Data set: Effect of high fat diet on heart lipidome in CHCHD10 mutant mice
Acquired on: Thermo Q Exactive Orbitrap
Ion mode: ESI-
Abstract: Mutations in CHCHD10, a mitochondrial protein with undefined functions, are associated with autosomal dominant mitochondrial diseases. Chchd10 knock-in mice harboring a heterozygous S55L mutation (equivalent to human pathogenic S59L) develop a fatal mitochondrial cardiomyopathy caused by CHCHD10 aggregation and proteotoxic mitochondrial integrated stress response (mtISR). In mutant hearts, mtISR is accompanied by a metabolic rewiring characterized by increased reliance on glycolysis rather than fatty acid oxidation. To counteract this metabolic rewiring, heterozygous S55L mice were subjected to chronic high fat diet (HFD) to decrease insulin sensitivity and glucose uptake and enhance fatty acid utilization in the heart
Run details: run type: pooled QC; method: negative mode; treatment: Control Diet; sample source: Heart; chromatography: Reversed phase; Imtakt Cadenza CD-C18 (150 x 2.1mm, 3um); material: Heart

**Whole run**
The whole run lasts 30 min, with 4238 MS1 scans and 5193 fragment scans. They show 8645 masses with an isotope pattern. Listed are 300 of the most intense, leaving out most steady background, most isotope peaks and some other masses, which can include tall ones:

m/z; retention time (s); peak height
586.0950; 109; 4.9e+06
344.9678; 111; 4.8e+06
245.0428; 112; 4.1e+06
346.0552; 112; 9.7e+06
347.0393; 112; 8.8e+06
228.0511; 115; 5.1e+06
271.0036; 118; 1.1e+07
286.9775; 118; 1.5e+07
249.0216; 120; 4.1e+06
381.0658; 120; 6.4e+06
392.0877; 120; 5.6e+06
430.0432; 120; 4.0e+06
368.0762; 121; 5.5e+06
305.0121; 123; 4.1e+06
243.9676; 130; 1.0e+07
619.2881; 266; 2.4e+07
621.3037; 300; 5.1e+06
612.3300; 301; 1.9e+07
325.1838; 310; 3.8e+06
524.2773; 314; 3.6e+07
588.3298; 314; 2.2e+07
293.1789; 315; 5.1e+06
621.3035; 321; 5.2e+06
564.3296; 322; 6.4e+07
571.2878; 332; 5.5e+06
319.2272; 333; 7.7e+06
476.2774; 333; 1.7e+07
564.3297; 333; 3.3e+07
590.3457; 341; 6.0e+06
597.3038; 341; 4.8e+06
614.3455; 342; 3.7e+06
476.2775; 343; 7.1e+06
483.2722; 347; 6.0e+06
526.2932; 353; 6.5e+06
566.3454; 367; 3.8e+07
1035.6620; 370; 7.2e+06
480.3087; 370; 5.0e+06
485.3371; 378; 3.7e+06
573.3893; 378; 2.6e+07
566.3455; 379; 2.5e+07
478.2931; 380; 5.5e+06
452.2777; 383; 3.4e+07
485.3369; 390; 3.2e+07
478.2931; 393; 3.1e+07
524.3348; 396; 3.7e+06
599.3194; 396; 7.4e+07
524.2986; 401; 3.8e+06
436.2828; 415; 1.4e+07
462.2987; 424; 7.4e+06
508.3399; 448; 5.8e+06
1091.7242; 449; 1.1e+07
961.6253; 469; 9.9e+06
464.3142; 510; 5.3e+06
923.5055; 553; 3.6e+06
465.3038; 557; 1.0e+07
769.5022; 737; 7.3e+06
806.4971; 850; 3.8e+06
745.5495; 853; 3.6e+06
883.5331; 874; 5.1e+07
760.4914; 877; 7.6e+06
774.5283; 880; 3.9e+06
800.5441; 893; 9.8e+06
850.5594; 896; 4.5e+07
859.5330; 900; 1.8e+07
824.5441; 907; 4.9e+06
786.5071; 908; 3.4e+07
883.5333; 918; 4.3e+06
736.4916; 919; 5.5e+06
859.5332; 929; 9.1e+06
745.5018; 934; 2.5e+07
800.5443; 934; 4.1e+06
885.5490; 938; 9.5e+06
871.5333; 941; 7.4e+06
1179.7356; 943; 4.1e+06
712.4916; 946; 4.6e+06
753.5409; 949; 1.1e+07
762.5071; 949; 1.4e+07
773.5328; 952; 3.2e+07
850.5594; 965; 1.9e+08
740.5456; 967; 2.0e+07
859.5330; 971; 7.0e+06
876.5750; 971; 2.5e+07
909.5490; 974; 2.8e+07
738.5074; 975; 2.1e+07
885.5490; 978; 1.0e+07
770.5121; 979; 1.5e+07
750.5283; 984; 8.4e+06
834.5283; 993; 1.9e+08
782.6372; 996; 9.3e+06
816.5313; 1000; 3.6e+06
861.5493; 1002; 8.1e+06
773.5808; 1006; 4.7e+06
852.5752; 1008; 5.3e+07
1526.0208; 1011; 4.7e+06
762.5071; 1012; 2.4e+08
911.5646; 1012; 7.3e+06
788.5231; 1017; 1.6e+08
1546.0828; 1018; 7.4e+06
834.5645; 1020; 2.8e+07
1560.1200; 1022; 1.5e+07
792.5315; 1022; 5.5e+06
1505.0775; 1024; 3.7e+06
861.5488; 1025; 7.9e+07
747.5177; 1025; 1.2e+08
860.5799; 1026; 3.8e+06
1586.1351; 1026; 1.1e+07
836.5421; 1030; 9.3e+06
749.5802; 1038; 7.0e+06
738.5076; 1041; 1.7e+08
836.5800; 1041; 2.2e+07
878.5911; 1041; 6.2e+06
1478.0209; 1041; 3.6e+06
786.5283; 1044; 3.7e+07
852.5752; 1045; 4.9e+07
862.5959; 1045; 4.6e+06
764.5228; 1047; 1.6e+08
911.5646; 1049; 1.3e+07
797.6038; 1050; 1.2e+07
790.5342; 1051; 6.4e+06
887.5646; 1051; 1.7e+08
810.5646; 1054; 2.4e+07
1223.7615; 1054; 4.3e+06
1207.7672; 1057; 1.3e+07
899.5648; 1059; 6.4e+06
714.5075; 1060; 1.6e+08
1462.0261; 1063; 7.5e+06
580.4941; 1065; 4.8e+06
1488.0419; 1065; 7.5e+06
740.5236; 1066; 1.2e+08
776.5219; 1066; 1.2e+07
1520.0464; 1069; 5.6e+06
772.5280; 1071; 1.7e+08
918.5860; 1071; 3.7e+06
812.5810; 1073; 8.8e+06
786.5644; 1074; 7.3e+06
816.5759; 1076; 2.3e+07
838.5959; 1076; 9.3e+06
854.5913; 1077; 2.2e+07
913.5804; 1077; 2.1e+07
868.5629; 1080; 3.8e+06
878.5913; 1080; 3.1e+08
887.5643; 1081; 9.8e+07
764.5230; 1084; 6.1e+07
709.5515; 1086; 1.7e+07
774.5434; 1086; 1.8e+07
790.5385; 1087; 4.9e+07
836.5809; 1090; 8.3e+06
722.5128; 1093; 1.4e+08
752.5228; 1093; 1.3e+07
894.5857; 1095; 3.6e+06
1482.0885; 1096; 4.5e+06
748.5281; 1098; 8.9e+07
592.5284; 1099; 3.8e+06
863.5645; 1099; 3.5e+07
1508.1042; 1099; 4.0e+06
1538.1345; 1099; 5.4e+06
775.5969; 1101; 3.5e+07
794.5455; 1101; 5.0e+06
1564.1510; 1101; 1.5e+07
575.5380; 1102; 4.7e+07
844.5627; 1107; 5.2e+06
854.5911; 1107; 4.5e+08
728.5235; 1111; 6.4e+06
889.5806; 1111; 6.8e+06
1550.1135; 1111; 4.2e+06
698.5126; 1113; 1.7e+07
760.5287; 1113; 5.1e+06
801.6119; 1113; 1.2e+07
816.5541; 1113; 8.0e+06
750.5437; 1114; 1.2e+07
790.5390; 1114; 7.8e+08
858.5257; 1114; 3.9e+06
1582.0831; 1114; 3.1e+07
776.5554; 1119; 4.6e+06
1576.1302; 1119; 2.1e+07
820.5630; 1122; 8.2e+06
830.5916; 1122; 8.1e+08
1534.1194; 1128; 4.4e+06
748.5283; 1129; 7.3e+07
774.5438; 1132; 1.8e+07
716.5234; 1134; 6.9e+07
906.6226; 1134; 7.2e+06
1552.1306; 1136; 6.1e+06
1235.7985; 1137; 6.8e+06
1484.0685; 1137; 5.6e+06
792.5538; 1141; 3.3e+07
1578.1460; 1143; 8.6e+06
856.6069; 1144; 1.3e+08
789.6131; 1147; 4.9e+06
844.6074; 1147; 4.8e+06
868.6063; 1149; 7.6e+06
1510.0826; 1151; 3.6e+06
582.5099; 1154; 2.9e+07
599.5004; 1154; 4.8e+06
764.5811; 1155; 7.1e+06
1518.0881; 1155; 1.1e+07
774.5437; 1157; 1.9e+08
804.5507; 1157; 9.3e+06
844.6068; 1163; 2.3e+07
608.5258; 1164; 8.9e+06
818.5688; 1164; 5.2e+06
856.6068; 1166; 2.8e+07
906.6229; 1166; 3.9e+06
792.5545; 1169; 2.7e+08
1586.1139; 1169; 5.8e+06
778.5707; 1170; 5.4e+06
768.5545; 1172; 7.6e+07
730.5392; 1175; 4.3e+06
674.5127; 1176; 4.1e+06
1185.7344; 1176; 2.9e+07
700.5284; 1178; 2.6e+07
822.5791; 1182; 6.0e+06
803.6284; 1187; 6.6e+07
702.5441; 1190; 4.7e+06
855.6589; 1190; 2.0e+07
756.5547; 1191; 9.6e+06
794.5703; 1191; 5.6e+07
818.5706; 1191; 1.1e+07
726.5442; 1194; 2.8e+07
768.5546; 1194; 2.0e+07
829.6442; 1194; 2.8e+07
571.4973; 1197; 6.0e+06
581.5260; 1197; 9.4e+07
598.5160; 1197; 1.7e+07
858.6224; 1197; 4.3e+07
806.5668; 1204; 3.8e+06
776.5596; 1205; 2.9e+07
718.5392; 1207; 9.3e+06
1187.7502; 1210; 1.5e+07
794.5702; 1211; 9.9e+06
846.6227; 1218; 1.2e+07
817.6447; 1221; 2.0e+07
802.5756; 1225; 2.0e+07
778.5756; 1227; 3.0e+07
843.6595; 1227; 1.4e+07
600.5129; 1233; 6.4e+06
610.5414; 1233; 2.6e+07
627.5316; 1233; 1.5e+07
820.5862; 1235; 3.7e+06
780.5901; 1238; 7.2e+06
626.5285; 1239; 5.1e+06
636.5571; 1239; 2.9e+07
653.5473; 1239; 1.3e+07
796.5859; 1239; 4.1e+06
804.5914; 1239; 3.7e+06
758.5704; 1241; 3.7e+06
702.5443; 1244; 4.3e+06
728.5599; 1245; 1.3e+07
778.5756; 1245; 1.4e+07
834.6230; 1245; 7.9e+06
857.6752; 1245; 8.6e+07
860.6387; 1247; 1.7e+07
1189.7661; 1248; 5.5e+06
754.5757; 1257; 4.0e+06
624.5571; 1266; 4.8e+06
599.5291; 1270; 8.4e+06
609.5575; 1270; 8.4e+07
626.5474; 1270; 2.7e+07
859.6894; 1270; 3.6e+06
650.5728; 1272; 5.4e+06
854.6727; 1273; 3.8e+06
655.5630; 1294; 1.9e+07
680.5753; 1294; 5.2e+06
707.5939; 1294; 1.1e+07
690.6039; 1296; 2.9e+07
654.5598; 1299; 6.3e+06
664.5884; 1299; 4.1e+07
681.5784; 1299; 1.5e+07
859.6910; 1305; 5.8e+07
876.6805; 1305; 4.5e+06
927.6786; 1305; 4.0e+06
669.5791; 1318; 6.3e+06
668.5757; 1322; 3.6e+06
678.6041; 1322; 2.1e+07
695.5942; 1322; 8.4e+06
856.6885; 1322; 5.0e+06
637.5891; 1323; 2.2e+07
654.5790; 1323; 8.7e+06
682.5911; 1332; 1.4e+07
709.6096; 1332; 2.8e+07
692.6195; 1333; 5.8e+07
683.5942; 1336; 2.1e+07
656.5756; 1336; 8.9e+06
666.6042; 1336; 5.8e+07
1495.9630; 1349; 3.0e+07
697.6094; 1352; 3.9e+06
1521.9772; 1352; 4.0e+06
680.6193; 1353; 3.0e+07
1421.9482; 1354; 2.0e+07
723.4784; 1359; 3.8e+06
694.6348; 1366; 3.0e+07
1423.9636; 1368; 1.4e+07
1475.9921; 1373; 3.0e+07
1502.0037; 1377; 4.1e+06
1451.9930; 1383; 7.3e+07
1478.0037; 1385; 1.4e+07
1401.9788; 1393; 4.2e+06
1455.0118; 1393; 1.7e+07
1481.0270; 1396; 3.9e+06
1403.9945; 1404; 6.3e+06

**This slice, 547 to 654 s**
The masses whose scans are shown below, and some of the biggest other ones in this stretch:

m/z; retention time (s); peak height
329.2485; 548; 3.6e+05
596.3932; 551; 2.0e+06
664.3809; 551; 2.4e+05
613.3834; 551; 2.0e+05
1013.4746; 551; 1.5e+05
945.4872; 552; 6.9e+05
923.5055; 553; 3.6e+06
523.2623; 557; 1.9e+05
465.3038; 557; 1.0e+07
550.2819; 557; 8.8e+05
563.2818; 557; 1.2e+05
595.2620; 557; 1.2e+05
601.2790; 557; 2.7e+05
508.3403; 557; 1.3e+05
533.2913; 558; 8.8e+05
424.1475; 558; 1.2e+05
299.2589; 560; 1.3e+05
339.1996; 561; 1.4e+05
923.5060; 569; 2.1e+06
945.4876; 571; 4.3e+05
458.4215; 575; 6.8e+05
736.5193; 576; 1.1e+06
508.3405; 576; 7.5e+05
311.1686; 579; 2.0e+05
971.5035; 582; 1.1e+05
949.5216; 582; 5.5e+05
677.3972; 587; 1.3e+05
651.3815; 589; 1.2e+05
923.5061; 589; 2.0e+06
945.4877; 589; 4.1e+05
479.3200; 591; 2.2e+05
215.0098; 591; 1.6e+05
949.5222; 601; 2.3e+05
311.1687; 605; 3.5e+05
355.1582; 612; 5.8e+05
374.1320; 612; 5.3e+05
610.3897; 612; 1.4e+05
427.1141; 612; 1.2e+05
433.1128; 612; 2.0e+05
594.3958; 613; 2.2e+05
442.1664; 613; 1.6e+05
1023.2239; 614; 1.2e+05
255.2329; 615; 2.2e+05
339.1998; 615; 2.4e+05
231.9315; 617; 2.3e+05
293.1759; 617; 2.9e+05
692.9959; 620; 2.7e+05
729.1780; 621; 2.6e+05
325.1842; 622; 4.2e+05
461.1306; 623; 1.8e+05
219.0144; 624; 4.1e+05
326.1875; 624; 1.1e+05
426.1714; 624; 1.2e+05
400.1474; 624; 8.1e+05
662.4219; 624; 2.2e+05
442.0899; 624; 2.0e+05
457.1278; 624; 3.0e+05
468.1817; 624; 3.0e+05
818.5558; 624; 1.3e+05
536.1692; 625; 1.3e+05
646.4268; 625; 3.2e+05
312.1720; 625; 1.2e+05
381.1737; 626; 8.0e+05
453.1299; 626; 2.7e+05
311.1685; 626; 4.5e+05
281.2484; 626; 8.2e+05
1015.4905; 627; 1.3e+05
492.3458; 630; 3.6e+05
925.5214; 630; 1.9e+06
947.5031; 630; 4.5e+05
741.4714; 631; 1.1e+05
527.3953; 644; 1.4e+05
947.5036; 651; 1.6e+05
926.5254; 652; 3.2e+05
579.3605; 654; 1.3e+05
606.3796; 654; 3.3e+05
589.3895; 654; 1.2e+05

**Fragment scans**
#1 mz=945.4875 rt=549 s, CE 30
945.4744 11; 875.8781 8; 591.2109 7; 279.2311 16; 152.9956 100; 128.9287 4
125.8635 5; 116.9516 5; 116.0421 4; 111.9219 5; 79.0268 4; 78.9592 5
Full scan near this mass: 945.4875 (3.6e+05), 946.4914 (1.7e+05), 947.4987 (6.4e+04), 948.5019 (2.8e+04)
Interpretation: [M+Na-2H]- of C45H82O15P2: DLCL 36:4, CCCCCC=CC=CCCCCCCCCC(=O)OCC(O)COP(=O)(O)OCC(O)COP(=O)(O)OCC(O)COC(=O)CCCCCCCCC=CC=CCCCCC, or an isomer much like it. Estimated probability 0.91. Class: Glycerophospholipids. This ion alone may not settle the call.
Fragment ions: m/z 279.2311 C16H32NaO2-; m/z 78.9592 O3P-

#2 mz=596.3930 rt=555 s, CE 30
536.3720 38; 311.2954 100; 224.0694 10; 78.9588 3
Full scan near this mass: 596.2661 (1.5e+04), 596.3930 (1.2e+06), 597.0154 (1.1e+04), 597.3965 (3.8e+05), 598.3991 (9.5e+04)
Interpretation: lysophosphatidylcholine; LPC 20:0; C28H58NO7P; [M+HCOO]-. Branching and the place of the chain on the backbone are not determined.
Fragment ions: m/z 536.3720 C27H55NO7P-; m/z 311.2954 C20H39O2-; m/z 224.0694 C7H15NO5P-

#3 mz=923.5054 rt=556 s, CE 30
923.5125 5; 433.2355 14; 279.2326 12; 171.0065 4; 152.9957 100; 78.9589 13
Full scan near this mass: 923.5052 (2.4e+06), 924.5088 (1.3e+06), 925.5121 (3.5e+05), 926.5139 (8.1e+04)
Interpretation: Elutes with scan 1, and together they fit one molecule, C45H82O15P2, as [M+Na-2H]- there and [M-H]- here. [M-H]- of C45H82O15P2: DLCL 36:4, CCCCCC=CC=CCCCCCCCCC(=O)OCC(O)COP(=O)(O)OCC(O)COP(=O)(O)OCC(O)COC(=O)CCCCCCCCC=CC=CCCCCC, or an isomer much like it. Estimated probability 0.99. Class: Glycerophospholipids.
Structure candidates for C45H82O15P2 [M-H]-, most likely first: DLCL 36:4, CCCCCC=CC=CCCCCCCCCC(=O)OCC(O)COP(=O)(O)OCC(O)COP(=O)(O)OCC(O)COC(=O)CCCCCCCCC=CC=CCCCCC 0.42; other 0.58
Fragment ions: m/z 923.5125 C45H81O15P2- (precursor); m/z 433.2355 C21H38O7P-; m/z 279.2326 C18H31O2-; m/z 152.9957 C3H6O5P-; m/z 78.9589 O3P-

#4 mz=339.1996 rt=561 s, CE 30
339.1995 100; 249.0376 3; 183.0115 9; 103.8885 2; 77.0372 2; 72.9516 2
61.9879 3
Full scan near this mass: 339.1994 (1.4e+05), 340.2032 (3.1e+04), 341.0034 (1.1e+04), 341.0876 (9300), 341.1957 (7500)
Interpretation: Ranked ion formulas (unconfirmed): C19H31O3S-, score 0.22.

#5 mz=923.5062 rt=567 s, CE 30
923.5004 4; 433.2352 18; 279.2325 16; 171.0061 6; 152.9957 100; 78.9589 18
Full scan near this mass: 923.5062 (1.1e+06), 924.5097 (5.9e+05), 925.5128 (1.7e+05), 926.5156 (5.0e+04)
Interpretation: [M-H]- of C45H82O15P2: DLCL 36:4, CCCCCC=CC=CCCCCCCCCC(=O)OCC(O)COP(=O)(O)OCC(O)COP(=O)(O)OCC(O)COC(=O)CCCCCCCCC=CC=CCCCCC, or an isomer much like it. Estimated probability 0.99. Class: Glycerophospholipids.
Structure candidates for C45H82O15P2 [M-H]-, most likely first: DLCL 36:4, CCCCCC=CC=CCCCCCCCCC(=O)OCC(O)COP(=O)(O)OCC(O)COP(=O)(O)OCC(O)COC(=O)CCCCCCCCC=CC=CCCCCC 0.42; other 0.58
Fragment ions: m/z 923.5004 C45H81O15P2- (precursor); m/z 433.2352 C21H38O7P-; m/z 279.2325 C18H31O2-; m/z 171.0061 C3H8O6P-; m/z 152.9957 C3H6O5P-; m/z 78.9589 O3P-

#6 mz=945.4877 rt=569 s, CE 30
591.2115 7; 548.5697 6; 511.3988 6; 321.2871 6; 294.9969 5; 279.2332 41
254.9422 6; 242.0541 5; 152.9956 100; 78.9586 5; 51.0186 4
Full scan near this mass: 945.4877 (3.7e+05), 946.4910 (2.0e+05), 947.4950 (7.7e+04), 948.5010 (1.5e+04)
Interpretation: Elutes with scan 5, and the two masses fit one molecule, C45H82O15P2, as [M-H]- there and [M+Na-2H]- here. [M+Na-2H]- of C45H82O15P2: DLCL 36:4, CCCCCC=CC=CCCCCCCCCC(=O)OCC(O)COP(=O)(O)OCC(O)COP(=O)(O)OCC(O)COC(=O)CCCCCCCCC=CC=CCCCCC, or an isomer much like it. Estimated probability 0.91. Class: Glycerophospholipids. This ion alone may not settle the call.
Fragment ions: m/z 294.9969 C3H14NaO10P2-; m/z 279.2332 C18H31O2-; m/z 78.9586 O3P-

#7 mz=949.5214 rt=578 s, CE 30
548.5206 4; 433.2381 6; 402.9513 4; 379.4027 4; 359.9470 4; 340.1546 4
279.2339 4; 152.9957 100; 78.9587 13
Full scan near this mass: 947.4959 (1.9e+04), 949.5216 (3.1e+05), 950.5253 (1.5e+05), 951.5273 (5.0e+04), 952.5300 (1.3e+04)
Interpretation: Likely formula C47H84O15P2 ([M-H]-, ion C47H83O15P2-). Estimated probability 0.72. Class: Glycerophospholipids.
Fragment ions: m/z 433.2381 C28H33O4-; m/z 152.9957 C3H6O5P-; m/z 78.9587 O3P-

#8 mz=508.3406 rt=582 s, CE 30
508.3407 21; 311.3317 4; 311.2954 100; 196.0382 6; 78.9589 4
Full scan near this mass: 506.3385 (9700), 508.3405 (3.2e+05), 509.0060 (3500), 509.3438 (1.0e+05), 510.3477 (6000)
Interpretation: LPE 20:0, C25H52NO7P, [M-H]-; lysophosphatidylethanolamine by its class-specific fragments. The spectrum gives chain length, not branching or attachment site.
Fragment ions: m/z 508.3407 C25H51NO7P- (precursor); m/z 311.2954 C20H39O2-; m/z 196.0382 C5H11NO5P-

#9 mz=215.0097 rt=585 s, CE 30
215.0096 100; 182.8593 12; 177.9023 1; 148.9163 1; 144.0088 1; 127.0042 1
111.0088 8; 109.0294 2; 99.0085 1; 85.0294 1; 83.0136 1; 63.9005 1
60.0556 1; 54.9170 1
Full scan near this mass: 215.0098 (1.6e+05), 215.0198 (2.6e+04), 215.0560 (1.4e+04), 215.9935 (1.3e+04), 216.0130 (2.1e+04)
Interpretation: Best ion formula, uncertain: C10H3N2O4-.

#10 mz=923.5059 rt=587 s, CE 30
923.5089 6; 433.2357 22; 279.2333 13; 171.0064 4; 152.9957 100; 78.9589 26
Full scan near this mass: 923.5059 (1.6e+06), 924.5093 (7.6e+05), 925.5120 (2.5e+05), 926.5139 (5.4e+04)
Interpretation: Level 3: C45H82O15P2 | [M-H]- | *OCC(O)COP(=O)(O)OCC(O)COP(=O)(O)OCC(O)CO* with * = 2 chains, 36:4 in total or isomer.
Fragment ions: m/z 923.5089 C45H81O15P2- (precursor); m/z 433.2357 C21H38O7P-; m/z 279.2333 C18H31O2-; m/z 171.0064 C3H8O6P-; m/z 152.9957 C3H6O5P-; m/z 78.9589 O3P-

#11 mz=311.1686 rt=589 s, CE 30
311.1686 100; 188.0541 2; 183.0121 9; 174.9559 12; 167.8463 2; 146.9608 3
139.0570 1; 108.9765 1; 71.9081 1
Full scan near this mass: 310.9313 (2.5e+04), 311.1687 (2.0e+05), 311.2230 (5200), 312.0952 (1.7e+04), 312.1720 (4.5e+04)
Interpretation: Best ion formula, uncertain: C17H27O3S-. This spectrum alone may not be enough to confirm it.

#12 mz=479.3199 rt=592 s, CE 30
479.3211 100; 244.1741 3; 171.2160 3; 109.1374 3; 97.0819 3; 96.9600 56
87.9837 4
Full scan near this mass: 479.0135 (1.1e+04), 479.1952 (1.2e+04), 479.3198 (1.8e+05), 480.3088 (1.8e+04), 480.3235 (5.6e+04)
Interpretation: [M-H]- of C28H48O4S; a weak lead is CC(C)C(C)CCC(C)C1CCC2C3CC=C4CC(OS(=O)(=O)O)CCC4(C)C3CCC12C or something close to it. Estimated probability 0.59. Class: Steroids and steroid derivatives.
Structure candidates for C28H48O4S [M-H]-, most likely first: CC(C)C(C)CCC(C)C1CCC2C3CC=C4CC(OS(=O)(=O)O)CCC4(C)C3CCC12C 0.16; C=C(CCC(C)C1CCC2C3CCC4CC(OS(=O)(=O)O)CCC4(C)C3CCC12C)C(C)C 0.06; other 0.78
Fragment ions: m/z 479.3211 C28H47O4S- (precursor); m/z 96.9600 HO4S-

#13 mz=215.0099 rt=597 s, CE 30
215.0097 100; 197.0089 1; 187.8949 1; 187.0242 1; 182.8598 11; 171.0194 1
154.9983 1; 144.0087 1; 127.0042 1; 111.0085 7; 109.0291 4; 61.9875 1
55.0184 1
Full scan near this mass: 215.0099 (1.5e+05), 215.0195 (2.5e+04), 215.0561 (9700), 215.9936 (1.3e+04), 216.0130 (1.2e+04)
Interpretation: Best ion formula, uncertain: C10H3N2O4-.

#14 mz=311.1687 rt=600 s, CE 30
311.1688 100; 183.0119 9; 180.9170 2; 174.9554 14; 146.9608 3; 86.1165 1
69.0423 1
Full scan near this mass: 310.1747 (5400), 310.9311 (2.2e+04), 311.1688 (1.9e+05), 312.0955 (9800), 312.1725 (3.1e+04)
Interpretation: Best ion formula, uncertain: C17H27O3S-. This spectrum alone may not be enough to confirm it.

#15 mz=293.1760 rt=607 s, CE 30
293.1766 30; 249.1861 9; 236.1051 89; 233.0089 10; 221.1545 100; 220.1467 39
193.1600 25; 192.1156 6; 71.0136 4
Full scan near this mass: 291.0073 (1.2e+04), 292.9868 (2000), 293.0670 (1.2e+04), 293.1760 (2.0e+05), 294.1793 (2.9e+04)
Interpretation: [M-H]- of C17H26O4; probably CC(C)(C)C1=CC(O)(CCC(=O)O)C=C(C(C)(C)C)C1=O or a near isomer. Estimated probability 0.81. Class: Prenol lipids.
Structure candidates for C17H26O4 [M-H]-, most likely first: CC(C)(C)C1=CC(O)(CCC(=O)O)C=C(C(C)(C)C)C1=O 0.44; other 0.56
Fragment ions: m/z 293.1766 C17H25O4- (precursor); m/z 249.1861 C16H25O2-; m/z 236.1051 C13H16O4-•; m/z 221.1545 C14H21O2-; m/z 220.1467 C14H20O2-•; m/z 193.1600 C13H21O-; m/z 71.0136 C3H3O2-

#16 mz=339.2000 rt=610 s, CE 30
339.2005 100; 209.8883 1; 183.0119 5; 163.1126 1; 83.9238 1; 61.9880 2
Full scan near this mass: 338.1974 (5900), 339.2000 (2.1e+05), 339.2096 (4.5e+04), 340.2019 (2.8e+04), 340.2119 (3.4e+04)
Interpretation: Ranked ion formulas (unconfirmed): C19H31O3S-, score 0.36.

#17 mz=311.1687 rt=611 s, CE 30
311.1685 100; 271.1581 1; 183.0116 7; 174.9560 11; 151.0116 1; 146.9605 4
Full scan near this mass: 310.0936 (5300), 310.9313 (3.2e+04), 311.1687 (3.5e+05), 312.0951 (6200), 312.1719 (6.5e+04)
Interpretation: The ion is C17H27O3S-. This scan alone may not settle the call.

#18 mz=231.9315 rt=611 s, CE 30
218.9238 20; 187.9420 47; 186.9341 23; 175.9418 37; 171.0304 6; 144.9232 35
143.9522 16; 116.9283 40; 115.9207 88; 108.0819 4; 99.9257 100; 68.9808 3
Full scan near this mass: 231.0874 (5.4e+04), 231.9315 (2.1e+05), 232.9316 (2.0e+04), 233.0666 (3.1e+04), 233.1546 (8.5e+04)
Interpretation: Likely inorganic or metal-containing ion. Estimated probability 0.80.

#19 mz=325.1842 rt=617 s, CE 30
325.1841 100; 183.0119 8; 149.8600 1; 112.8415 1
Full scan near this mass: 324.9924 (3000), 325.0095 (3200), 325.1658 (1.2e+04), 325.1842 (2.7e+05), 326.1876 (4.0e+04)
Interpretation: Likely formula C18H30O3S ([M-H]-, ion C18H29O3S-). Estimated probability 0.79. Class: Benzene and substituted derivatives.
Structure candidates for C18H30O3S [M-H]-, most likely first: Dodecylbenzenesulfonic acid, CCCCCCCCCCCCc1ccc(S(=O)(=O)O)cc1 0.32; 4-dodecan-3-ylbenzenesulfonic acid, CCCCCCCCCC(CC)c1ccc(S(=O)(=O)O)cc1 0.10; 2-dodecylbenzenesulfonic acid, CCCCCCCCCCCCc1ccccc1S(=O)(=O)O 0.05; other 0.53
Fragment ions: m/z 325.1841 C18H29O3S- (precursor); m/z 183.0119 C8H7O3S-

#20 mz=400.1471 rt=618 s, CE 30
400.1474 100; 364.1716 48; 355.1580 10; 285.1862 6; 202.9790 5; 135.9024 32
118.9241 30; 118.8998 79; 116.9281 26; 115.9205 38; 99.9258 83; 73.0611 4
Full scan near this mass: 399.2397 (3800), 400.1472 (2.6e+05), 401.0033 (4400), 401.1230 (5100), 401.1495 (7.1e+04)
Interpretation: Likely chromium adduct ion: CrC18H33O4Cl-. Estimated probability 0.57.

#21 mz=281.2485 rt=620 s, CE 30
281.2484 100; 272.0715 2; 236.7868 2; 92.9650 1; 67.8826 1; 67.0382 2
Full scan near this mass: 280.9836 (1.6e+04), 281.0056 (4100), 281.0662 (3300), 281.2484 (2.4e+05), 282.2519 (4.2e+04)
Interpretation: The ion is C18H33O2-.

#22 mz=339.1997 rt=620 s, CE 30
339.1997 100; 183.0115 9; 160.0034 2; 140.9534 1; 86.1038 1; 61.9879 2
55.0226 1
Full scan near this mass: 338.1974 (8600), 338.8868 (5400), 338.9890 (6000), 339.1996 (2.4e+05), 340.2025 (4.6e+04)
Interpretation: Ranked ion formulas (unconfirmed): C19H31O3S-, score 0.37.

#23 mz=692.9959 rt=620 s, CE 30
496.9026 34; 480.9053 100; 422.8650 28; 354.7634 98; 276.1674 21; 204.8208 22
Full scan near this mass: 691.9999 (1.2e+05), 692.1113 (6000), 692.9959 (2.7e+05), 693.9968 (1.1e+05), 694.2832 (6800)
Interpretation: Likely inorganic or metal-containing ion. Estimated probability 0.80.

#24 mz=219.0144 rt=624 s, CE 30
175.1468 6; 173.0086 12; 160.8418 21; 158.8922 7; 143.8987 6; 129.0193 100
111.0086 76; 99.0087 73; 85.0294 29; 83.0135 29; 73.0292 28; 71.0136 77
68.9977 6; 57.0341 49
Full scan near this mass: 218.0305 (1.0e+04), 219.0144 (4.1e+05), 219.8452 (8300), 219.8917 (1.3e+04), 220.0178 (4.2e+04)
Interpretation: The ion is C7H7O8-. Estimated probability 0.99.
Fragment ions: m/z 173.0086 C6H5O6-; m/z 129.0193 C5H5O4-; m/z 111.0086 C5H3O3-; m/z 99.0087 C4H3O3-; m/z 85.0294 C4H5O2-; m/z 83.0135 C4H3O2-; m/z 73.0292 C3H5O2-; m/z 71.0136 C3H3O2-; m/z 68.9977 C3HO2-; m/z 57.0341 C3H5O-

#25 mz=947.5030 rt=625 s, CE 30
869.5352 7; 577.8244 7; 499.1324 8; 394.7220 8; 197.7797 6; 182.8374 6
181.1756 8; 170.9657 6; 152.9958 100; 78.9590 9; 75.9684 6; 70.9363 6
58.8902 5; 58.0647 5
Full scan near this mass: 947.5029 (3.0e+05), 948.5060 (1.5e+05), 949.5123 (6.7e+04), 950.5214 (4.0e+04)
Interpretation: Likely formula C45H84O15P2 ([M+Na-2H]-, ion C45H82NaO15P2-). Estimated probability 0.86. Class: Glycerophospholipids. This ion alone may not settle the call.
Fragment ions: m/z 78.9590 O3P-

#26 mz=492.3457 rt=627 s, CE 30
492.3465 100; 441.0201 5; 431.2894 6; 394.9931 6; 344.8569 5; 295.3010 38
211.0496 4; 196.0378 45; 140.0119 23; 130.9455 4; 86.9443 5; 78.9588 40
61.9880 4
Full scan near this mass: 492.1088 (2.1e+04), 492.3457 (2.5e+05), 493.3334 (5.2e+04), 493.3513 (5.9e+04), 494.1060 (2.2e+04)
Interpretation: The ion is C25H51NO6P-. Estimated probability 1.00. Class: Glycerophospholipids.
Fragment ions: m/z 492.3465 C25H51NO6P- (precursor); m/z 295.3010 C20H39O-; m/z 196.0378 C5H11NO5P-; m/z 140.0119 C2H7NO4P-; m/z 78.9588 O3P-

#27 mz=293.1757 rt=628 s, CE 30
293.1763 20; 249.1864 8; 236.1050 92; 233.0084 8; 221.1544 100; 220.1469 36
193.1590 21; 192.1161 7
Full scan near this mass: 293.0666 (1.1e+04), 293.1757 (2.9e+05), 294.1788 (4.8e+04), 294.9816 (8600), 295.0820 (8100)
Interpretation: The ion is C17H25O4-. Estimated probability 1.00.
Fragment ions: m/z 293.1763 C17H25O4- (precursor); m/z 249.1864 C16H25O2-; m/z 236.1050 C13H16O4-•; m/z 221.1544 C14H21O2-; m/z 220.1469 C14H20O2-•; m/z 193.1590 C13H21O-

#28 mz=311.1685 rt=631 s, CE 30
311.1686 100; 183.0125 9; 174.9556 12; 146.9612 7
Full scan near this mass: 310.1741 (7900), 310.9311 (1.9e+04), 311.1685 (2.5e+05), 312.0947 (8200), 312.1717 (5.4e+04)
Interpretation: Likely formula C17H28O3S ([M-H]-, ion C17H27O3S-).

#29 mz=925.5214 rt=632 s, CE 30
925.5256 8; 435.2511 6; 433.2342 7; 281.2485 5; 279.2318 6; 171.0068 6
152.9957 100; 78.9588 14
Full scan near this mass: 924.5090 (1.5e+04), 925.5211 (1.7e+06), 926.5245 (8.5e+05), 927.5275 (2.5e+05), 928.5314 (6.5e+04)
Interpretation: Comes out with scan 25, and the two masses fit one molecule, C45H84O15P2, as [M+Na-2H]- there and [M-H]- here. So this ion is probably C45H83O15P2-.
Fragment ions: m/z 925.5256 C45H83O15P2- (precursor); m/z 435.2511 C21H40O7P-; m/z 281.2485 C18H33O2-; m/z 279.2318 C18H31O2-; m/z 171.0068 C3H8O6P-; m/z 152.9957 C3H6O5P-; m/z 78.9588 O3P-

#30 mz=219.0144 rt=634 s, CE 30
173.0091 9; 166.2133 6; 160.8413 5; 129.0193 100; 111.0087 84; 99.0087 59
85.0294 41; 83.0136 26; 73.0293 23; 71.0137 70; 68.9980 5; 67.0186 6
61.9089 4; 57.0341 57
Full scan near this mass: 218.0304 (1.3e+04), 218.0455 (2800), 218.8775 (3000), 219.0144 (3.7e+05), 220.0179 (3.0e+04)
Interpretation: The ion is C7H7O8-. Estimated probability 0.99.
Fragment ions: m/z 173.0091 C6H5O6-; m/z 129.0193 C5H5O4-; m/z 111.0087 C5H3O3-; m/z 99.0087 C4H3O3-; m/z 85.0294 C4H5O2-; m/z 83.0136 C4H3O2-; m/z 73.0293 C3H5O2-; m/z 71.0137 C3H3O2-; m/z 68.9980 C3HO2-; m/z 67.0186 C4H3O-; m/z 57.0341 C3H5O-

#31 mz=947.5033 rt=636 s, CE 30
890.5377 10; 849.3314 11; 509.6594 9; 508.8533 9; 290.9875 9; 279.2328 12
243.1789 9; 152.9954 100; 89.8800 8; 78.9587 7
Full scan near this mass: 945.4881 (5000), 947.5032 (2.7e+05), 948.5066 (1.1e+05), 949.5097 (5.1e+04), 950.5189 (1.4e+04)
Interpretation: Likely formula C45H84O15P2 ([M+Na-2H]-, ion C45H82NaO15P2-). Estimated probability 0.86. Class: Glycerophospholipids. This ion alone may not settle the call.
Fragment ions: m/z 279.2328 C18H31O2-; m/z 78.9587 O3P-

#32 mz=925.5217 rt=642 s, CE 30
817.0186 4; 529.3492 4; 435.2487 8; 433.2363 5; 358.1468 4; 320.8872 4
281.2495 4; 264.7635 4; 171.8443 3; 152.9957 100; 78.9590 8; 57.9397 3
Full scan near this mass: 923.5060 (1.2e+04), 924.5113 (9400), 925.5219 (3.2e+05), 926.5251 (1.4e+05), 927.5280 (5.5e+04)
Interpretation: This mass peaks at the same time as that of scan 25, and together they fit one molecule, C45H84O15P2, as [M+Na-2H]- there and [M-H]- here. So this ion is probably C45H83O15P2-.
Fragment ions: m/z 433.2363 C21H38O7P-; m/z 152.9957 C3H6O5P-; m/z 78.9590 O3P-

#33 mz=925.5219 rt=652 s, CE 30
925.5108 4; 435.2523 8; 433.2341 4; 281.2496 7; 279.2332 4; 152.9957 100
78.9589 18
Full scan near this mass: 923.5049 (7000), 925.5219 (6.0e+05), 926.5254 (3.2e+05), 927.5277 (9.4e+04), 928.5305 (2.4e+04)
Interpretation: This mass peaks at the same time as that of scan 25, and together they fit one molecule, C45H84O15P2, as [M+Na-2H]- there and [M-H]- here. That would make the ion C45H83O15P2-.
Fragment ions: m/z 925.5108 C45H83O15P2- (precursor); m/z 152.9957 C3H6O5P-; m/z 78.9589 O3P-

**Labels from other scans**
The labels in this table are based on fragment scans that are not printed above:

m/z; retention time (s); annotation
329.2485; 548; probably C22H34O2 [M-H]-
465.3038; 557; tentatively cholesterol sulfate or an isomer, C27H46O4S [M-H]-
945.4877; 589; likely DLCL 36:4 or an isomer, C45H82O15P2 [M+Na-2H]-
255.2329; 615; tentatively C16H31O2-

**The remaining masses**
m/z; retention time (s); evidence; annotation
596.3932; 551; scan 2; LPC 20:0, C28H58NO7P [M+HCOO]-
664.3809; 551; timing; probably [M+HCOO+HCOONa]- of the molecule that gives 596.3932 (LPC 20:0)
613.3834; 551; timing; probably [M+NO3]- of the molecule that gives 596.3932 (LPC 20:0)
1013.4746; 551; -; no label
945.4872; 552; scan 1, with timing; probably [M+Na-2H]- of the molecule that gives 923.5055 (DLCL 36:4 or an isomer)
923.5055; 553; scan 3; DLCL 36:4 or an isomer, C45H82O15P2 [M-H]-
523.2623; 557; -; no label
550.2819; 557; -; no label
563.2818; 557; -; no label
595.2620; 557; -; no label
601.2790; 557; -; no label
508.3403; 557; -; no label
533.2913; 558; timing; probably [M-H+HCOONa]- of the molecule that gives 465.3038 (tentatively cholesterol sulfate or an isomer)
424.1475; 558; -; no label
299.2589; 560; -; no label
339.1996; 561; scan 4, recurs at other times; no label (perhaps background, or a peak's tail)
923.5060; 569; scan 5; DLCL 36:4 or an isomer, C45H82O15P2 [M-H]-
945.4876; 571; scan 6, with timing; probably [M+Na-2H]- of the molecule that gives 923.5060 (DLCL 36:4 or an isomer)
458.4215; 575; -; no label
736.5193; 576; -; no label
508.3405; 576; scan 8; LPE 20:0, C25H52NO7P [M-H]-
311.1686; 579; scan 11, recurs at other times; tentatively C17H27O3S- (perhaps background, or a peak's tail)
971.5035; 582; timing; probably [M+Na-2H]- of the molecule that gives 949.5216 (C47H84O15P2)
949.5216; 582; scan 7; probably C47H84O15P2 [M-H]-
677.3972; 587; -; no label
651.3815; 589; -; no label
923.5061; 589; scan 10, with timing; probably [M-H]- of the molecule that gives 945.4877 (likely DLCL 36:4 or an isomer)
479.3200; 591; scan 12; tentatively CC(C)C(C)CCC(C)C1CCC2C3CC=C4CC(OS(=O)(=O)O)CCC4(C)C3CCC12C or an isomer, C28H48O4S [M-H]-
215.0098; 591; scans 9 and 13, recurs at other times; tentatively C10H3N2O4- (perhaps background, or a peak's tail)
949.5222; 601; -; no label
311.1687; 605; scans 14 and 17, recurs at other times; tentatively C17H27O3S- (perhaps background, or a peak's tail)
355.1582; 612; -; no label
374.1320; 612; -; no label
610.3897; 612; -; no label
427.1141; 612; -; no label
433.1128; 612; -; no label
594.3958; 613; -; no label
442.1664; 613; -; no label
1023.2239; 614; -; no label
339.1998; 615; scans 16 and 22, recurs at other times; no label (perhaps background, or a peak's tail)
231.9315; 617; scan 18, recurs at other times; probably an inorganic or metal-containing ion (perhaps background, or a peak's tail)
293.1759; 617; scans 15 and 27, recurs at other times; likely CC(C)(C)C1=CC(O)(CCC(=O)O)C=C(C(C)(C)C)C1=O or an isomer, C17H26O4 [M-H]-, usually a lab contaminant (perhaps background, or a peak's tail)
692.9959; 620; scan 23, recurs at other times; probably an inorganic or metal-containing ion (perhaps background, or a peak's tail)
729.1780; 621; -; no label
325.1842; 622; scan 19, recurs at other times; probably C18H30O3S [M-H]- (perhaps background, or a peak's tail)
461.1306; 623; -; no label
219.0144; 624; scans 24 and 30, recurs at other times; C7H7O8- (perhaps background, or a peak's tail)
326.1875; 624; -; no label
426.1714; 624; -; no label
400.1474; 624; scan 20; probably a chromium adduct ion
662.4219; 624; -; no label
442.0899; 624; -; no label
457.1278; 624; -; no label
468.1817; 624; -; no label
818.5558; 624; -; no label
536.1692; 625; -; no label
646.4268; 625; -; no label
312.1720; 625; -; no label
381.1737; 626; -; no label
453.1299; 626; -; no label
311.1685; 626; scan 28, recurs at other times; probably C17H28O3S [M-H]- (perhaps background, or a peak's tail)
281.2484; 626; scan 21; probably C18H33O2-
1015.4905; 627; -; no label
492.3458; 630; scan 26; C25H51NO6P-
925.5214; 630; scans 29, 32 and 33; probably C45H84O15P2 [M-H]-
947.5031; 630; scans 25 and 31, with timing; probably [M+Na-2H]- of the molecule that gives 925.5214 (C45H84O15P2)
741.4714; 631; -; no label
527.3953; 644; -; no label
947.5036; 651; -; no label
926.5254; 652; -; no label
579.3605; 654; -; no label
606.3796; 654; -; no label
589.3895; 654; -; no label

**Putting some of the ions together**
- At 551 s, 3 masses probably come from one molecule, LPC 20:0 (C28H58NO7P): 596.3932 [M+HCOO]-, 613.3834 [M+NO3]- and 664.3809 [M+HCOO+HCOONa]-.
- At 553 s, 2 masses probably come from one molecule, DLCL 36:4 or an isomer (C45H82O15P2): 923.5055 [M-H]- and 945.4872 [M+Na-2H]-.
- At 557 s, 2 masses probably come from one molecule, tentatively cholesterol sulfate or an isomer (C27H46O4S): 465.3038 [M-H]- and 533.2913 [M-H+HCOONa]-.
- At 569 s, 2 masses probably come from one molecule, DLCL 36:4 or an isomer (C45H82O15P2): 923.5060 [M-H]- and 945.4876 [M+Na-2H]-.
- At 582 s, 2 masses probably come from one molecule, C47H84O15P2: 949.5216 [M-H]- and 971.5035 [M+Na-2H]-.
- At 589 s, 2 masses probably come from one molecule, likely DLCL 36:4 or an isomer (C45H82O15P2): 945.4877 [M+Na-2H]- and 923.5061 [M-H]-.
- At 630 s, 2 masses probably come from one molecule, C45H84O15P2: 925.5214 [M-H]- and 947.5031 [M+Na-2H]-.